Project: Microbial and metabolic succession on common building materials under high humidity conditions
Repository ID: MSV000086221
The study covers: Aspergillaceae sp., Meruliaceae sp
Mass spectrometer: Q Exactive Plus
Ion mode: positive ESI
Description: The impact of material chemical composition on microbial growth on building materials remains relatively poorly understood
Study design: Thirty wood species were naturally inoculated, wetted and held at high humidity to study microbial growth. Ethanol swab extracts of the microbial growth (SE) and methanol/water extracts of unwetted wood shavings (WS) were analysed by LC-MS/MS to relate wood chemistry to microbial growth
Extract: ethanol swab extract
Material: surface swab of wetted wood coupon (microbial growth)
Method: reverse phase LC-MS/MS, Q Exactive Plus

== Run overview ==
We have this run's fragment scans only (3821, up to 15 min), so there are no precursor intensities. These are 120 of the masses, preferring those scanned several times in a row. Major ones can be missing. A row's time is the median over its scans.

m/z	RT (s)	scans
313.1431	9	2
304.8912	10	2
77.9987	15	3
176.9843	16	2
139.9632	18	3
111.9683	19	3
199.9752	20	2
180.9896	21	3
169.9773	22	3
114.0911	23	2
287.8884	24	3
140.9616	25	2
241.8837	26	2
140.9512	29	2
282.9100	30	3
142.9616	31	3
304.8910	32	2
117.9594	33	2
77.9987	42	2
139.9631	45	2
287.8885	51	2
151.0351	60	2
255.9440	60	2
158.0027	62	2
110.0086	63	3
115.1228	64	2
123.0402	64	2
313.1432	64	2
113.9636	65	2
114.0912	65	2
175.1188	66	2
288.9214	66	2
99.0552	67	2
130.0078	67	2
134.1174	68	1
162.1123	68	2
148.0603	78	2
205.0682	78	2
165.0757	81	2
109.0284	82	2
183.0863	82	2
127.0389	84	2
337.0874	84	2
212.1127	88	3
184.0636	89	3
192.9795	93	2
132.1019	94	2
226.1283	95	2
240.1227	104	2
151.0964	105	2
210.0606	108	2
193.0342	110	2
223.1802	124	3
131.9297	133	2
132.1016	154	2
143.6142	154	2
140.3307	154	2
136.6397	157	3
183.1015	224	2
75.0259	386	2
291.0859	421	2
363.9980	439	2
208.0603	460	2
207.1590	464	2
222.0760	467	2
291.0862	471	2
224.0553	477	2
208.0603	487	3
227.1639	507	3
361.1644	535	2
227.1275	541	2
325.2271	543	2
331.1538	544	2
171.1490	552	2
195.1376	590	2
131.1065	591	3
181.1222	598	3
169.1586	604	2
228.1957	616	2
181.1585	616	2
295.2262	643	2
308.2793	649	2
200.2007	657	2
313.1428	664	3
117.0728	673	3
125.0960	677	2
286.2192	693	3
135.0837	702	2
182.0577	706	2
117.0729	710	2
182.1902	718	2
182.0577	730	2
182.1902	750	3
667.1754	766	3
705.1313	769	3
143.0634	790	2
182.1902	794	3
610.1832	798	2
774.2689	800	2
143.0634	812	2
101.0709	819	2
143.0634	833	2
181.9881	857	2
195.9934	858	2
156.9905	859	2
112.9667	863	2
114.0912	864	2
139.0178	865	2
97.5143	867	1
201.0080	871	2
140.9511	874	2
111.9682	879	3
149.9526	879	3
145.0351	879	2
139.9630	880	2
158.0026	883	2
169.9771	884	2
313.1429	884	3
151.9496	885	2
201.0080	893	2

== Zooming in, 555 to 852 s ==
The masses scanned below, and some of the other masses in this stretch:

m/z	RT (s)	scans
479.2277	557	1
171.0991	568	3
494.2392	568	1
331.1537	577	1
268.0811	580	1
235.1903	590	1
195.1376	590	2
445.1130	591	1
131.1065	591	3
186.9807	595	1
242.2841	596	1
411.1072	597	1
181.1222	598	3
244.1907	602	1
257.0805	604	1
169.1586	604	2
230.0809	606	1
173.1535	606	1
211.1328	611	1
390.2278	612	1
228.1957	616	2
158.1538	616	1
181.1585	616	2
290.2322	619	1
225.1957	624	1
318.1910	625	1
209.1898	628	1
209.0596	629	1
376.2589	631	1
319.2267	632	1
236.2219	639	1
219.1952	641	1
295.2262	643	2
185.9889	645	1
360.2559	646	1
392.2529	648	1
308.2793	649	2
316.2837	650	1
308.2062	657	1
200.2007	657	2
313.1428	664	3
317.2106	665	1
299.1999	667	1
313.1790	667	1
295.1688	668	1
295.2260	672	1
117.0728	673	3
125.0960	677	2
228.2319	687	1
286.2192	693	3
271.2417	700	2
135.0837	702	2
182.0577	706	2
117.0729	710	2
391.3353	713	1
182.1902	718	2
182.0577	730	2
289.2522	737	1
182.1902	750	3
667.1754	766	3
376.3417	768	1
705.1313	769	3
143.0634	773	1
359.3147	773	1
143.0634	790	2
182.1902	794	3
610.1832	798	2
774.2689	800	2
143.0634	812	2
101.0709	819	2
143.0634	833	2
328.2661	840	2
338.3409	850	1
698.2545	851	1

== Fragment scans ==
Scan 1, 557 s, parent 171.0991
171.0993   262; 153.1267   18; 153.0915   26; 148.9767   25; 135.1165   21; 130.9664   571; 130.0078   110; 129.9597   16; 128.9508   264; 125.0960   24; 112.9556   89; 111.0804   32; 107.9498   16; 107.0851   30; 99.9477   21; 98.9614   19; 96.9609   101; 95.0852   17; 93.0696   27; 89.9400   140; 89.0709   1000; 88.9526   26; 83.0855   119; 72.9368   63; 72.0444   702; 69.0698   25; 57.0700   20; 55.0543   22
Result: The ion is C7H16NaO3+. Another ion of the same compound would help confirm this. Some main peaks are unassigned, so the spectrum may be mixed.

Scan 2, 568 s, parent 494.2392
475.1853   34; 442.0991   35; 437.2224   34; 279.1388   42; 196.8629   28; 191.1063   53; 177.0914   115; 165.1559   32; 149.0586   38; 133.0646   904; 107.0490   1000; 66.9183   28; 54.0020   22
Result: [M+NH4]+, C25H32O9, Oc1ccc(CCC(=O)CC(CCc2ccc(O)cc2)OC2OC(CO)C(O)C(O)C2O)cc1, 1,7-bis(4-hydroxyphenyl)-5-[(2R,3R,4S,5S,6R)-3,4,5-trihydroxy-6-(hydroxymethyl)oxan-2-yl]oxyheptan-3-one [level 2] Regioisomers cannot be ruled out by MS2. Class: Diarylheptanoids.
Peak formulas, by exact mass:
  107.0490 C7H7O+
  133.0646 C9H9O+
  149.0586 C9H9O2+
  177.0914 C11H13O2+
  191.1063 C12H15O2+

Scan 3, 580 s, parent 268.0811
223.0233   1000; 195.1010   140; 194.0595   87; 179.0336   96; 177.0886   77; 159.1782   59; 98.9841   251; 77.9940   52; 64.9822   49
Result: Likely formula C12H10O6 ([M+NH4]+, ion C12H14NO6+). Estimated probability 0.70.
Peak formulas, by exact mass:
  179.0336 C9H7O4+
  223.0233 C10H7O6+

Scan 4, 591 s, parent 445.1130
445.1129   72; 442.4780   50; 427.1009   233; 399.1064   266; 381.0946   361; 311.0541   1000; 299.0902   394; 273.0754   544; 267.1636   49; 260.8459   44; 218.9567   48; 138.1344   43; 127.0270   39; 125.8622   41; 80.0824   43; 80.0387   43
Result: The ion is C22H21O10+. Estimated probability 0.99.
Peak formulas, by exact mass:
  273.0754 C15H13O5+
  299.0902 C17H15O5+
  311.0541 C17H11O6+
  381.0946 C21H17O7+
  399.1064 C21H19O8+
  427.1009 C22H19O9+
  445.1129 C22H21O10+ precursor

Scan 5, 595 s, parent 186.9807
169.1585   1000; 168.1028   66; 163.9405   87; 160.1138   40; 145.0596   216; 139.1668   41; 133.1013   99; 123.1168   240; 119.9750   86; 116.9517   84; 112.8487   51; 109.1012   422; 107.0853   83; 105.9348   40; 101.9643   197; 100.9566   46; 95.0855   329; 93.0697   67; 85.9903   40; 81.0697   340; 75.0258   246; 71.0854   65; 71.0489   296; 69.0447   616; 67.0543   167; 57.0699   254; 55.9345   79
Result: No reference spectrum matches. No confident formula.

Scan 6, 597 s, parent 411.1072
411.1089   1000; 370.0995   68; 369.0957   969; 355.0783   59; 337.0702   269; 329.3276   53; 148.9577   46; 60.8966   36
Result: Likely formula C22H18O8 ([M+H]+, ion C22H19O8+). Estimated probability 0.97. Class: Coumarins and derivatives.
Peak formulas, by exact mass:
  337.0702 C19H13O6+
  369.0957 C20H17O7+
  411.1089 C22H19O8+ precursor
Chance of each structure for C22H18O8 [M+H]+:
  Orlandin, COc1cc(=O)oc2c(-c3c(O)cc(C)c4c(OC)cc(=O)oc34)c(O)cc(C)c12: 0.17
  COc1cc(C)c2c(O)cc(=O)oc2c1-c1c(OC)cc(C)c2c(O)cc(=O)oc12: 0.09
  COc1cc(C)c2c(OC)cc(=O)oc2c1-c1c(O)cc(C)c2c(O)cc(=O)oc12 (in silico): 0.04
  none of these: 0.70

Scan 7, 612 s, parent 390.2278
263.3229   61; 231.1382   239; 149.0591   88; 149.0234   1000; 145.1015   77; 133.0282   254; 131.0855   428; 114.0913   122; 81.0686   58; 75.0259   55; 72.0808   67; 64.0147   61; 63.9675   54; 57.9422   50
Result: The ion is C22H32NO5+. Estimated probability 0.99.
Peak formulas, by exact mass:
  72.0808 C4H10N+
  114.0913 C6H12NO+
  131.0855 C10H11+
  133.0282 C8H5O2+
  145.1015 C11H13+
  149.0234 C8H5O3+
  149.0591 C9H9O2+
  231.1382 C15H19O2+

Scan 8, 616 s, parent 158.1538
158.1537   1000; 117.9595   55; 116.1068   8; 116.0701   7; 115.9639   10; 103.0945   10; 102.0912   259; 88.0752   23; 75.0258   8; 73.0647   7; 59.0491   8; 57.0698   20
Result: Likely formula C9H19NO ([M+H]+, ion C9H20NO+). Estimated probability 0.97.
Peak formulas, by exact mass:
  57.0698 C4H9+
  88.0752 C4H10NO+
  102.0912 C5H12NO+
  158.1537 C9H20NO+ precursor

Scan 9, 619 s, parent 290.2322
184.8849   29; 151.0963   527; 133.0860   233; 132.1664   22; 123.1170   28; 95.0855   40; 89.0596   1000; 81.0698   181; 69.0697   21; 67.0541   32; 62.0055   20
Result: Precursor ion composition C15H32NO4+; no structure assigned.
Peak formulas, by exact mass:
  81.0698 C6H9+
  95.0855 C7H11+
  151.0963 C6H15O4+

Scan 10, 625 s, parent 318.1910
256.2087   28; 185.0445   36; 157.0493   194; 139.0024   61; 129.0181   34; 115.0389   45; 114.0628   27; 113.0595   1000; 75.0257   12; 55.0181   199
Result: Likely formula C15H24O6 ([M+NH4]+, ion C15H28NO6+). Estimated probability 0.93.
Peak formulas, by exact mass:
  55.0181 C3H3O+
  113.0595 C6H9O2+
  115.0389 C5H7O3+
  157.0493 C7H9O4+
Chance of each structure for C15H24O6 [M+NH4]+:
  2-[2-(2-prop-2-enoyloxypropoxy)propoxy]propyl prop-2-enoate, C=CC(=O)OCC(C)OCC(C)OCC(C)OC(=O)C=C: 0.40
  C=CC(=O)OCC(C)OCC(C)OC(C)COC(=O)C=C: 0.13
  C=CC(=O)OC(C)COCC(C)OCC(C)OC(=O)C=C: 0.08
  C=CC(=O)OCC(C)OC(C)COCC(C)OC(=O)C=C: 0.03
  3-[3-(3-prop-2-enoyloxypropoxy)propoxy]propyl prop-2-enoate, C=CC(=O)OCCCOCCCOCCCOC(=O)C=C: 0.03
  none of these: 0.33

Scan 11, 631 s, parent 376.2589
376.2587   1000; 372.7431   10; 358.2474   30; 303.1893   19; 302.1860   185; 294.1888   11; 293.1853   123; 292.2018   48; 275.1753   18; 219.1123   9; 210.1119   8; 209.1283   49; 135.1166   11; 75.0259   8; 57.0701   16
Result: Likely CC(C)(C)C(=O)Nc1cc(NC(=O)C(C)(C)C)cc(NC(=O)C(C)(C)C)c1 (C21H33N3O3, [M+H]+). Estimated probability 0.76. Class: Benzene and substituted derivatives.
Peak formulas, by exact mass:
  57.0701 C4H9+ from *C(C)(C)C
  135.1166 C10H15+
  209.1283 C11H17N2O2+
  210.1119 C11H16NO3+
  219.1123 C12H15N2O2+
  275.1753 C16H23N2O2+ from *c1cc(NC(=O)C(C)(C)C)cc(NC(=O)C(C)(C)C)c1
  292.2018 C16H26N3O2+ from *Nc1cc(NC(=O)C(C)(C)C)cc(NC(=O)C(C)(C)C)c1
  293.1853 C16H25N2O3+
  302.1860 C17H24N3O2+
  358.2474 C21H32N3O2+
  376.2587 C21H34N3O3+ precursor
Chance of each structure for C21H33N3O3 [M+H]+:
  CC(C)(C)C(=O)Nc1cc(NC(=O)C(C)(C)C)cc(NC(=O)C(C)(C)C)c1: 0.76
  none of these: 0.24

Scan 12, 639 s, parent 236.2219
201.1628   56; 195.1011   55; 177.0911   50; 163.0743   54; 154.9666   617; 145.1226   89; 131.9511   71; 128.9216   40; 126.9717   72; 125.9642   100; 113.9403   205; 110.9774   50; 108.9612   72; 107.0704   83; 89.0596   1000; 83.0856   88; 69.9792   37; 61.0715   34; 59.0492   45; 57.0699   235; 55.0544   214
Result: Tentatively 1-[2-(2-butoxyethoxy)ethoxy]butane, CCCCOCCOCCOCCCC (C12H26O3, [M+NH4]+). Estimated probability 0.54. Class: Organooxygen compounds.
Peak formulas, by exact mass:
  55.0544 C4H7+
  57.0699 C4H9+
  59.0492 C3H7O+
  83.0856 C6H11+
  107.0704 C4H11O3+
Chance of each structure for C12H26O3 [M+NH4]+:
  1-[2-(2-butoxyethoxy)ethoxy]butane, CCCCOCCOCCOCCCC: 0.54
  none of these: 0.46

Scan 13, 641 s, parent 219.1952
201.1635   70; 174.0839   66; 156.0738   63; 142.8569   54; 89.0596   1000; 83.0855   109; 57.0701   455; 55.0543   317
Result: Elutes with scan 12, and together they fit one molecule, C12H26O3, as [M+NH4]+ there and [M+H]+ here. So this ion is probably C12H27O3+.
Peak formulas, by exact mass:
  55.0543 C4H7+
  57.0701 C4H9+
  83.0855 C6H11+

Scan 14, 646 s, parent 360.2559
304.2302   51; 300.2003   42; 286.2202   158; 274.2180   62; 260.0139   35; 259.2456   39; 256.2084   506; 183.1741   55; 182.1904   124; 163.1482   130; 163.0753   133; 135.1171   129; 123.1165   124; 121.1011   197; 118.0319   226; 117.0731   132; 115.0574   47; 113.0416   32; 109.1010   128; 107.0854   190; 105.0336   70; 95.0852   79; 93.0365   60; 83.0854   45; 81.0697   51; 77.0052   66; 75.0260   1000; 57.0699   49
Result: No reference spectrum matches. Ranked ion formulas (unconfirmed): C19H38NO3S+ 0.84. The first would be C19H37NO3S as [M+H]+. Under C19H38NO3S+: assigned product ions: 304.2302 C16H34NO2S+, 300.2003 C16H30NO2S+, 286.2202 C16H32NOS+, 256.2084 C15H30NS+, 183.1741 C12H23O+, 182.1904 C12H24N+, 163.1482 C12H19+, 163.0753 C10H11O2+, 135.1171 C10H15+, 123.1165 C9H15+, 121.1011 C9H13+, 118.0319 C4H8NOS+, 117.0731 C6H13S+, 115.0574 C6H11S+, 109.1010 C8H13+, 107.0854 C8H11+, 105.0336 C7H5O+, 95.0852 C7H11+, 93.0365 C3H9OS+, 83.0854 C6H11+, 81.0697 C6H9+, 77.0052 C2H5OS+, 75.0260 C3H7S+, 57.0699 C4H9+.

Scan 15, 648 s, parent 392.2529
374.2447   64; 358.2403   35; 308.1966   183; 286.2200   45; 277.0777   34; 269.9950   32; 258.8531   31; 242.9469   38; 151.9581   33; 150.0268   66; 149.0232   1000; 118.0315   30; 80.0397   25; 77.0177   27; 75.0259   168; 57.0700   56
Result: Best ion formula, uncertain: C21H34N3O4+. Estimated probability 0.58.
Peak formulas, by exact mass:
  57.0700 C4H9+
  149.0232 C8H5O3+
  308.1966 C16H26N3O3+
  374.2447 C21H32N3O3+

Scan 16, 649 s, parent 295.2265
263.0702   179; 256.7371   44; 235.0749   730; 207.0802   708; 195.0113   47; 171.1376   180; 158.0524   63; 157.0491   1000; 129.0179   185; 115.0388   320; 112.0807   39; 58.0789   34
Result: The ion is C18H31O3+. A better scan would help confirm this. Some main peaks are unassigned, so the spectrum may be mixed.

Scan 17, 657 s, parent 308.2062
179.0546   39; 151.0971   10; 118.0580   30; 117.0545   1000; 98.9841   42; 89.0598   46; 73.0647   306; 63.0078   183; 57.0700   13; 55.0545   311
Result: The ion is C14H30NO6+. Estimated probability 0.99.
Peak formulas, by exact mass:
  55.0545 C4H7+
  63.0078 CH3O3+
  73.0647 C4H9O+
  89.0598 C4H9O2+
  117.0545 C5H9O3+

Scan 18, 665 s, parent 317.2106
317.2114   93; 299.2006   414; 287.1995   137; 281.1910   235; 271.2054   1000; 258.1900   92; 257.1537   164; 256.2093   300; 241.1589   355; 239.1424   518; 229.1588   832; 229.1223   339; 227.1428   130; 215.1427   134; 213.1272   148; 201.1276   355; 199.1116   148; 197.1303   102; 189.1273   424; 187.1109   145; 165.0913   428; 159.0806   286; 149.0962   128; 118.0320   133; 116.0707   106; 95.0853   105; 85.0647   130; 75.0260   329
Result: The ion is C20H29O3+. Estimated probability 1.00.
Peak formulas, by exact mass:
  85.0647 C5H9O+
  95.0853 C7H11+
  149.0962 C10H13O+
  159.0806 C11H11O+
  165.0913 C10H13O2+
  187.1109 C13H15O+
  189.1273 C13H17O+
  199.1116 C14H15O+
  201.1276 C14H17O+
  213.1272 C15H17O+
  215.1427 C15H19O+
  227.1428 C16H19O+
  229.1223 C15H17O2+
  229.1588 C16H21O+
  239.1424 C17H19O+
  241.1589 C17H21O+
  257.1537 C17H21O2+
  271.2054 C19H27O+
  281.1910 C20H25O+
  287.1995 C19H27O2+
  299.2006 C20H27O2+
  317.2114 C20H29O3+ precursor

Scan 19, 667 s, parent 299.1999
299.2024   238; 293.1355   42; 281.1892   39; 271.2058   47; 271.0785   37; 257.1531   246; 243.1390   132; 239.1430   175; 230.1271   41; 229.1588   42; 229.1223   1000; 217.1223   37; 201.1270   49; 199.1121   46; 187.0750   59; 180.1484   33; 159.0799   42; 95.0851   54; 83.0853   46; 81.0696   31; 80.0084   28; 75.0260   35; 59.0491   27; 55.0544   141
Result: The ion is C20H27O2+. Estimated probability 1.00.
Peak formulas, by exact mass:
  55.0544 C4H7+
  83.0853 C6H11+
  95.0851 C7H11+
  159.0799 C11H11O+
  187.0750 C12H11O2+
  199.1121 C14H15O+
  201.1270 C14H17O+
  229.1223 C15H17O2+
  229.1588 C16H21O+
  239.1430 C17H19O+
  243.1390 C16H19O2+
  257.1531 C17H21O2+
  271.2058 C19H27O+
  299.2024 C20H27O2+ precursor

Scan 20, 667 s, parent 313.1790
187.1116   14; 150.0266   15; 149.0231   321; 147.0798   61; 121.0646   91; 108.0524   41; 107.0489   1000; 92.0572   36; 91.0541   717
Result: Best ion formula, uncertain: C20H25O3+. Estimated probability 0.85.
Peak formulas, by exact mass:
  91.0541 C7H7+
  107.0489 C7H7O+
  121.0646 C8H9O+
  147.0798 C10H11O+
  149.0231 C8H5O3+

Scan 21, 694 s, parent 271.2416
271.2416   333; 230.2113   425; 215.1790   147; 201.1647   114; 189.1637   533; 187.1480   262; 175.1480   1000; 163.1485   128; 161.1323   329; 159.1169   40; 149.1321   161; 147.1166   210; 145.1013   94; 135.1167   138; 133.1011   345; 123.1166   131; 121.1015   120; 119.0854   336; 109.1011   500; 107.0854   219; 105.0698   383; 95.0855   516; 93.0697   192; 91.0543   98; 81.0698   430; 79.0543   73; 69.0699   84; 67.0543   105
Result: The ion is C20H31+. Estimated probability 1.00.
Peak formulas, by exact mass:
  67.0543 C5H7+
  69.0699 C5H9+
  79.0543 C6H7+
  81.0698 C6H9+
  91.0543 C7H7+
  93.0697 C7H9+
  95.0855 C7H11+
  105.0698 C8H9+
  107.0854 C8H11+
  109.1011 C8H13+
  119.0854 C9H11+
  121.1015 C9H13+
  123.1166 C9H15+
  133.1011 C10H13+
  135.1167 C10H15+
  145.1013 C11H13+
  147.1166 C11H15+
  149.1321 C11H17+
  159.1169 C12H15+
  161.1323 C12H17+
  163.1485 C12H19+
  175.1480 C13H19+
  187.1480 C14H19+
  189.1637 C14H21+
  215.1790 C16H23+
  271.2416 C20H31+ precursor

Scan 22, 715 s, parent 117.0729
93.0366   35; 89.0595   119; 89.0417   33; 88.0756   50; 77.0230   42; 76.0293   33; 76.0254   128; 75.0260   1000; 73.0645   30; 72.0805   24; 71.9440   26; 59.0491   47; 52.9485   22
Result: The ion is C6H13S+. Another ion of the same compound would help confirm this. Estimated probability 0.91.
Peak formulas, by exact mass:
  75.0260 C3H7S+

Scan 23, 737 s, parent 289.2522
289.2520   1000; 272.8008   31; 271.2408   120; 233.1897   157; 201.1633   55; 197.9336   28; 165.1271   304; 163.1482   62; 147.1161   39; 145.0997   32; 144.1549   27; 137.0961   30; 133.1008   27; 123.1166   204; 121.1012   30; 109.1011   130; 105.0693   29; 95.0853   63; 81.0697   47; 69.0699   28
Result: The ion is C20H33O+. Estimated probability 1.00.
Peak formulas, by exact mass:
  69.0699 C5H9+
  81.0697 C6H9+
  95.0853 C7H11+
  105.0693 C8H9+
  109.1011 C8H13+
  121.1012 C9H13+
  123.1166 C9H15+
  133.1008 C10H13+
  137.0961 C9H13O+
  147.1161 C11H15+
  163.1482 C12H19+
  165.1271 C11H17O+
  201.1633 C15H21+
  233.1897 C16H25O+
  271.2408 C20H31+
  289.2520 C20H33O+ precursor

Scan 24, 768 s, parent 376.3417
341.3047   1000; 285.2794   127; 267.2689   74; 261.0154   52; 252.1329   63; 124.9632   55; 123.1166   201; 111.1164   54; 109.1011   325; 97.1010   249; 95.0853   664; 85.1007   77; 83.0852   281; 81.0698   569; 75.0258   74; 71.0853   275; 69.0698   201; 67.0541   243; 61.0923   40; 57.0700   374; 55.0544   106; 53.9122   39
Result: Tentative: MG 18:0 (C21H42O4, [M+NH4]+). The spectrum gives chain length, not branching or attachment site. (monoacylglycerol).
Peak formulas, by exact mass:
  71.0853 C5H11+
  81.0698 C6H9+
  83.0852 C6H11+
  85.1007 C6H13+
  95.0853 C7H11+
  97.1010 C7H13+
  109.1011 C8H13+
  111.1164 C8H15+
  123.1166 C9H15+
  267.2689 C18H35O+
  285.2794 C18H37O2+
  341.3047 C21H41O3+

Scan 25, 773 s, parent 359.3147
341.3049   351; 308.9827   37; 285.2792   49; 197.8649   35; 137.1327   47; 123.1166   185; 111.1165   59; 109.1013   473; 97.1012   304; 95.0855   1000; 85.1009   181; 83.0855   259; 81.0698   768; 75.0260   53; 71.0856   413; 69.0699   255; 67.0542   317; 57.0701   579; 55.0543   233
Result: Elutes with scan 24, and the two masses fit one molecule, C21H42O4, as [M+NH4]+ there and [M+H]+ here. [M+H]+ of MG 18:0, C21H42O4; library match, given at the level the spectrum supports. Compound class: monoacylglycerol.
Peak formulas, by exact mass:
  55.0543 C4H7+
  57.0701 C4H9+
  67.0542 C5H7+
  69.0699 C5H9+
  71.0856 C5H11+
  81.0698 C6H9+
  83.0855 C6H11+
  85.1009 C6H13+
  95.0855 C7H11+
  97.1012 C7H13+
  109.1013 C8H13+
  111.1165 C8H15+
  123.1166 C9H15+
  137.1327 C10H17+
  341.3049 C21H41O3+

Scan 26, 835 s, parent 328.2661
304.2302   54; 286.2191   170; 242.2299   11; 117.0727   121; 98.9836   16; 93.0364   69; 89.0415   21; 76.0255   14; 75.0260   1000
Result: Formula only (level 4): C19H37NOS, [M+H]+.
Peak formulas, by exact mass:
  75.0260 C3H7S+
  93.0364 C3H9OS+
  117.0727 C6H13S+
  286.2191 C16H32NOS+

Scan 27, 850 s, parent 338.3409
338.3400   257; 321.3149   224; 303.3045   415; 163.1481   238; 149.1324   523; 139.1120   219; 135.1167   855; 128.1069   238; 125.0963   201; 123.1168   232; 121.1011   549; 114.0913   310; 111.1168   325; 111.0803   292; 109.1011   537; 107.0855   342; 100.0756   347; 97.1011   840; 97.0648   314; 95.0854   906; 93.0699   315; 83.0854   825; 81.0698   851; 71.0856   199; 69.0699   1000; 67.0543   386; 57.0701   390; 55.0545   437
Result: Lipid FA 22:1 amide (C22H43NO, [M+H]+), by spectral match. The chain is known only by its carbons and double bonds. Compound class: fatty acid amide.
Peak formulas, by exact mass:
  55.0545 C4H7+
  57.0701 C4H9+
  67.0543 C5H7+
  69.0699 C5H9+
  71.0856 C5H11+
  81.0698 C6H9+
  83.0854 C6H11+
  93.0699 C7H9+
  95.0854 C7H11+
  97.0648 C6H9O+
  97.1011 C7H13+
  100.0756 C5H10NO+
  107.0855 C8H11+
  109.1011 C8H13+
  111.0803 C7H11O+
  111.1168 C8H15+
  114.0913 C6H12NO+
  121.1011 C9H13+
  123.1168 C9H15+
  125.0963 C8H13O+
  128.1069 C7H14NO+
  135.1167 C10H15+
  139.1120 C9H15O+
  149.1324 C11H17+
  163.1481 C12H19+
  303.3045 C22H39+
  321.3149 C22H41O+
  338.3400 C22H44NO+ precursor

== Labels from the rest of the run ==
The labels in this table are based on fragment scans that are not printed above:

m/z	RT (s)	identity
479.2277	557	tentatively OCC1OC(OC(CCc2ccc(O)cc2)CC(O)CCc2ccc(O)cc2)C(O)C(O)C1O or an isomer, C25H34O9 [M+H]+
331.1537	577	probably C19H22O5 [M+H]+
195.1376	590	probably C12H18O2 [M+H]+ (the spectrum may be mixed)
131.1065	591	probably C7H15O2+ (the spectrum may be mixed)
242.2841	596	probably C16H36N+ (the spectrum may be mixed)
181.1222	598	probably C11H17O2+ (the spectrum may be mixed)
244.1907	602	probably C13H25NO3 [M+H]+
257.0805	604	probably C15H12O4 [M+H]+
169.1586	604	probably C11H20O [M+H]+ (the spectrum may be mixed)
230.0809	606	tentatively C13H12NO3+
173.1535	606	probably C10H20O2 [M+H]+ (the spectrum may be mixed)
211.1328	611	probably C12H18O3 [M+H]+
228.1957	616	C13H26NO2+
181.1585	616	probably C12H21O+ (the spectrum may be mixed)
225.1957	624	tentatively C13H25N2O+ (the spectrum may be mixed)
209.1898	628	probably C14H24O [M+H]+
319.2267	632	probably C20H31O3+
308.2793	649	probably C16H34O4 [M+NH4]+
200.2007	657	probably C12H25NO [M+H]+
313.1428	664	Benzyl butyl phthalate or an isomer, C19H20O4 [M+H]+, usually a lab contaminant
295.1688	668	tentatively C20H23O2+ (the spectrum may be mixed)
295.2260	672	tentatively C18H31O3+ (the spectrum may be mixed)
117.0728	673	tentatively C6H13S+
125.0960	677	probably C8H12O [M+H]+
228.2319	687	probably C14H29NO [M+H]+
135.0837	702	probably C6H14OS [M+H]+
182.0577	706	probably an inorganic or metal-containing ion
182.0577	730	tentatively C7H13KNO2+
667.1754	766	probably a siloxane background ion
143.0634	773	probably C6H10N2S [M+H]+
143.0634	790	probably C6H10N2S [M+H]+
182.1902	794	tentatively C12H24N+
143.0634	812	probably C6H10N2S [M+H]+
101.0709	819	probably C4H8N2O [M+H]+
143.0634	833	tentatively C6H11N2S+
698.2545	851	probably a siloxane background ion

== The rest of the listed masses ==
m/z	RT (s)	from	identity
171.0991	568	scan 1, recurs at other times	probably C7H16NaO3+ (the spectrum may be mixed) (perhaps background, or a peak's tail)
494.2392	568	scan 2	putatively 1,7-bis(4-hydroxyphenyl)-5-[(2R,3R,4S,5S,6R)-3,4,5-trihydroxy-6-(hydroxymethyl)oxan-2-yl]oxyheptan-3-one or an isomer, C25H32O9 [M+NH4]+
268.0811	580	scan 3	probably C12H10O6 [M+NH4]+
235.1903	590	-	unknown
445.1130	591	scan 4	C22H21O10+
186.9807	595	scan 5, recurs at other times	unknown (perhaps background, or a peak's tail)
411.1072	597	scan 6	probably C22H18O8 [M+H]+
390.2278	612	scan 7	C22H32NO5+
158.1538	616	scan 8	probably C9H19NO [M+H]+
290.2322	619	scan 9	C15H32NO4+
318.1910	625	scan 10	probably C15H24O6 [M+NH4]+
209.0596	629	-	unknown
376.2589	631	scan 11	likely CC(C)(C)C(=O)Nc1cc(NC(=O)C(C)(C)C)cc(NC(=O)C(C)(C)C)c1, C21H33N3O3 [M+H]+, usually a lab contaminant
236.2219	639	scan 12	tentatively 1-[2-(2-butoxyethoxy)ethoxy]butane, C12H26O3 [M+NH4]+, usually a lab contaminant
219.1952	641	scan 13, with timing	probably [M+H]+ of the molecule that gives 236.2219 (tentatively 1-[2-(2-butoxyethoxy)ethoxy]butane), usually a lab contaminant
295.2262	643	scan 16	probably C18H31O3+ (the spectrum may be mixed)
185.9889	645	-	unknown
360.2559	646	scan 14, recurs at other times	unknown (perhaps background, or a peak's tail)
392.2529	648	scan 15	tentatively C21H34N3O4+
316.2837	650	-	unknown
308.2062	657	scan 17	C14H30NO6+
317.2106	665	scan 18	C20H29O3+
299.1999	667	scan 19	C20H27O2+
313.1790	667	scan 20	tentatively C20H25O3+
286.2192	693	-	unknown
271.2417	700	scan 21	C20H31+
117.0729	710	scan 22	probably C6H13S+
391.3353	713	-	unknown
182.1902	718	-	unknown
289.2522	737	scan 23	C20H33O+
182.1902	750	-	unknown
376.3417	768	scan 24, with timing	probably [M+NH4]+ of the molecule that gives 359.3147 (putatively MG 18:0)
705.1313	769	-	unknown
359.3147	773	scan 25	putatively MG 18:0, C21H42O4 [M+H]+
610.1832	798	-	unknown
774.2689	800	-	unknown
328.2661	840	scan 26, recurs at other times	probably C19H37NOS [M+H]+ (perhaps background, or a peak's tail)
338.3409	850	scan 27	putatively FA 22:1 amide, C22H43NO [M+H]+, usually a lab contaminant

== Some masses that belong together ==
- At 639 s, 2 masses probably come from one molecule, tentatively 1-[2-(2-butoxyethoxy)ethoxy]butane (C12H26O3), usually a lab contaminant: 236.2219 [M+NH4]+ and 219.1952 [M+H]+.
- At 773 s, 2 masses probably come from one molecule, putatively MG 18:0 (C21H42O4): 359.3147 [M+H]+ and 376.3417 [M+NH4]+.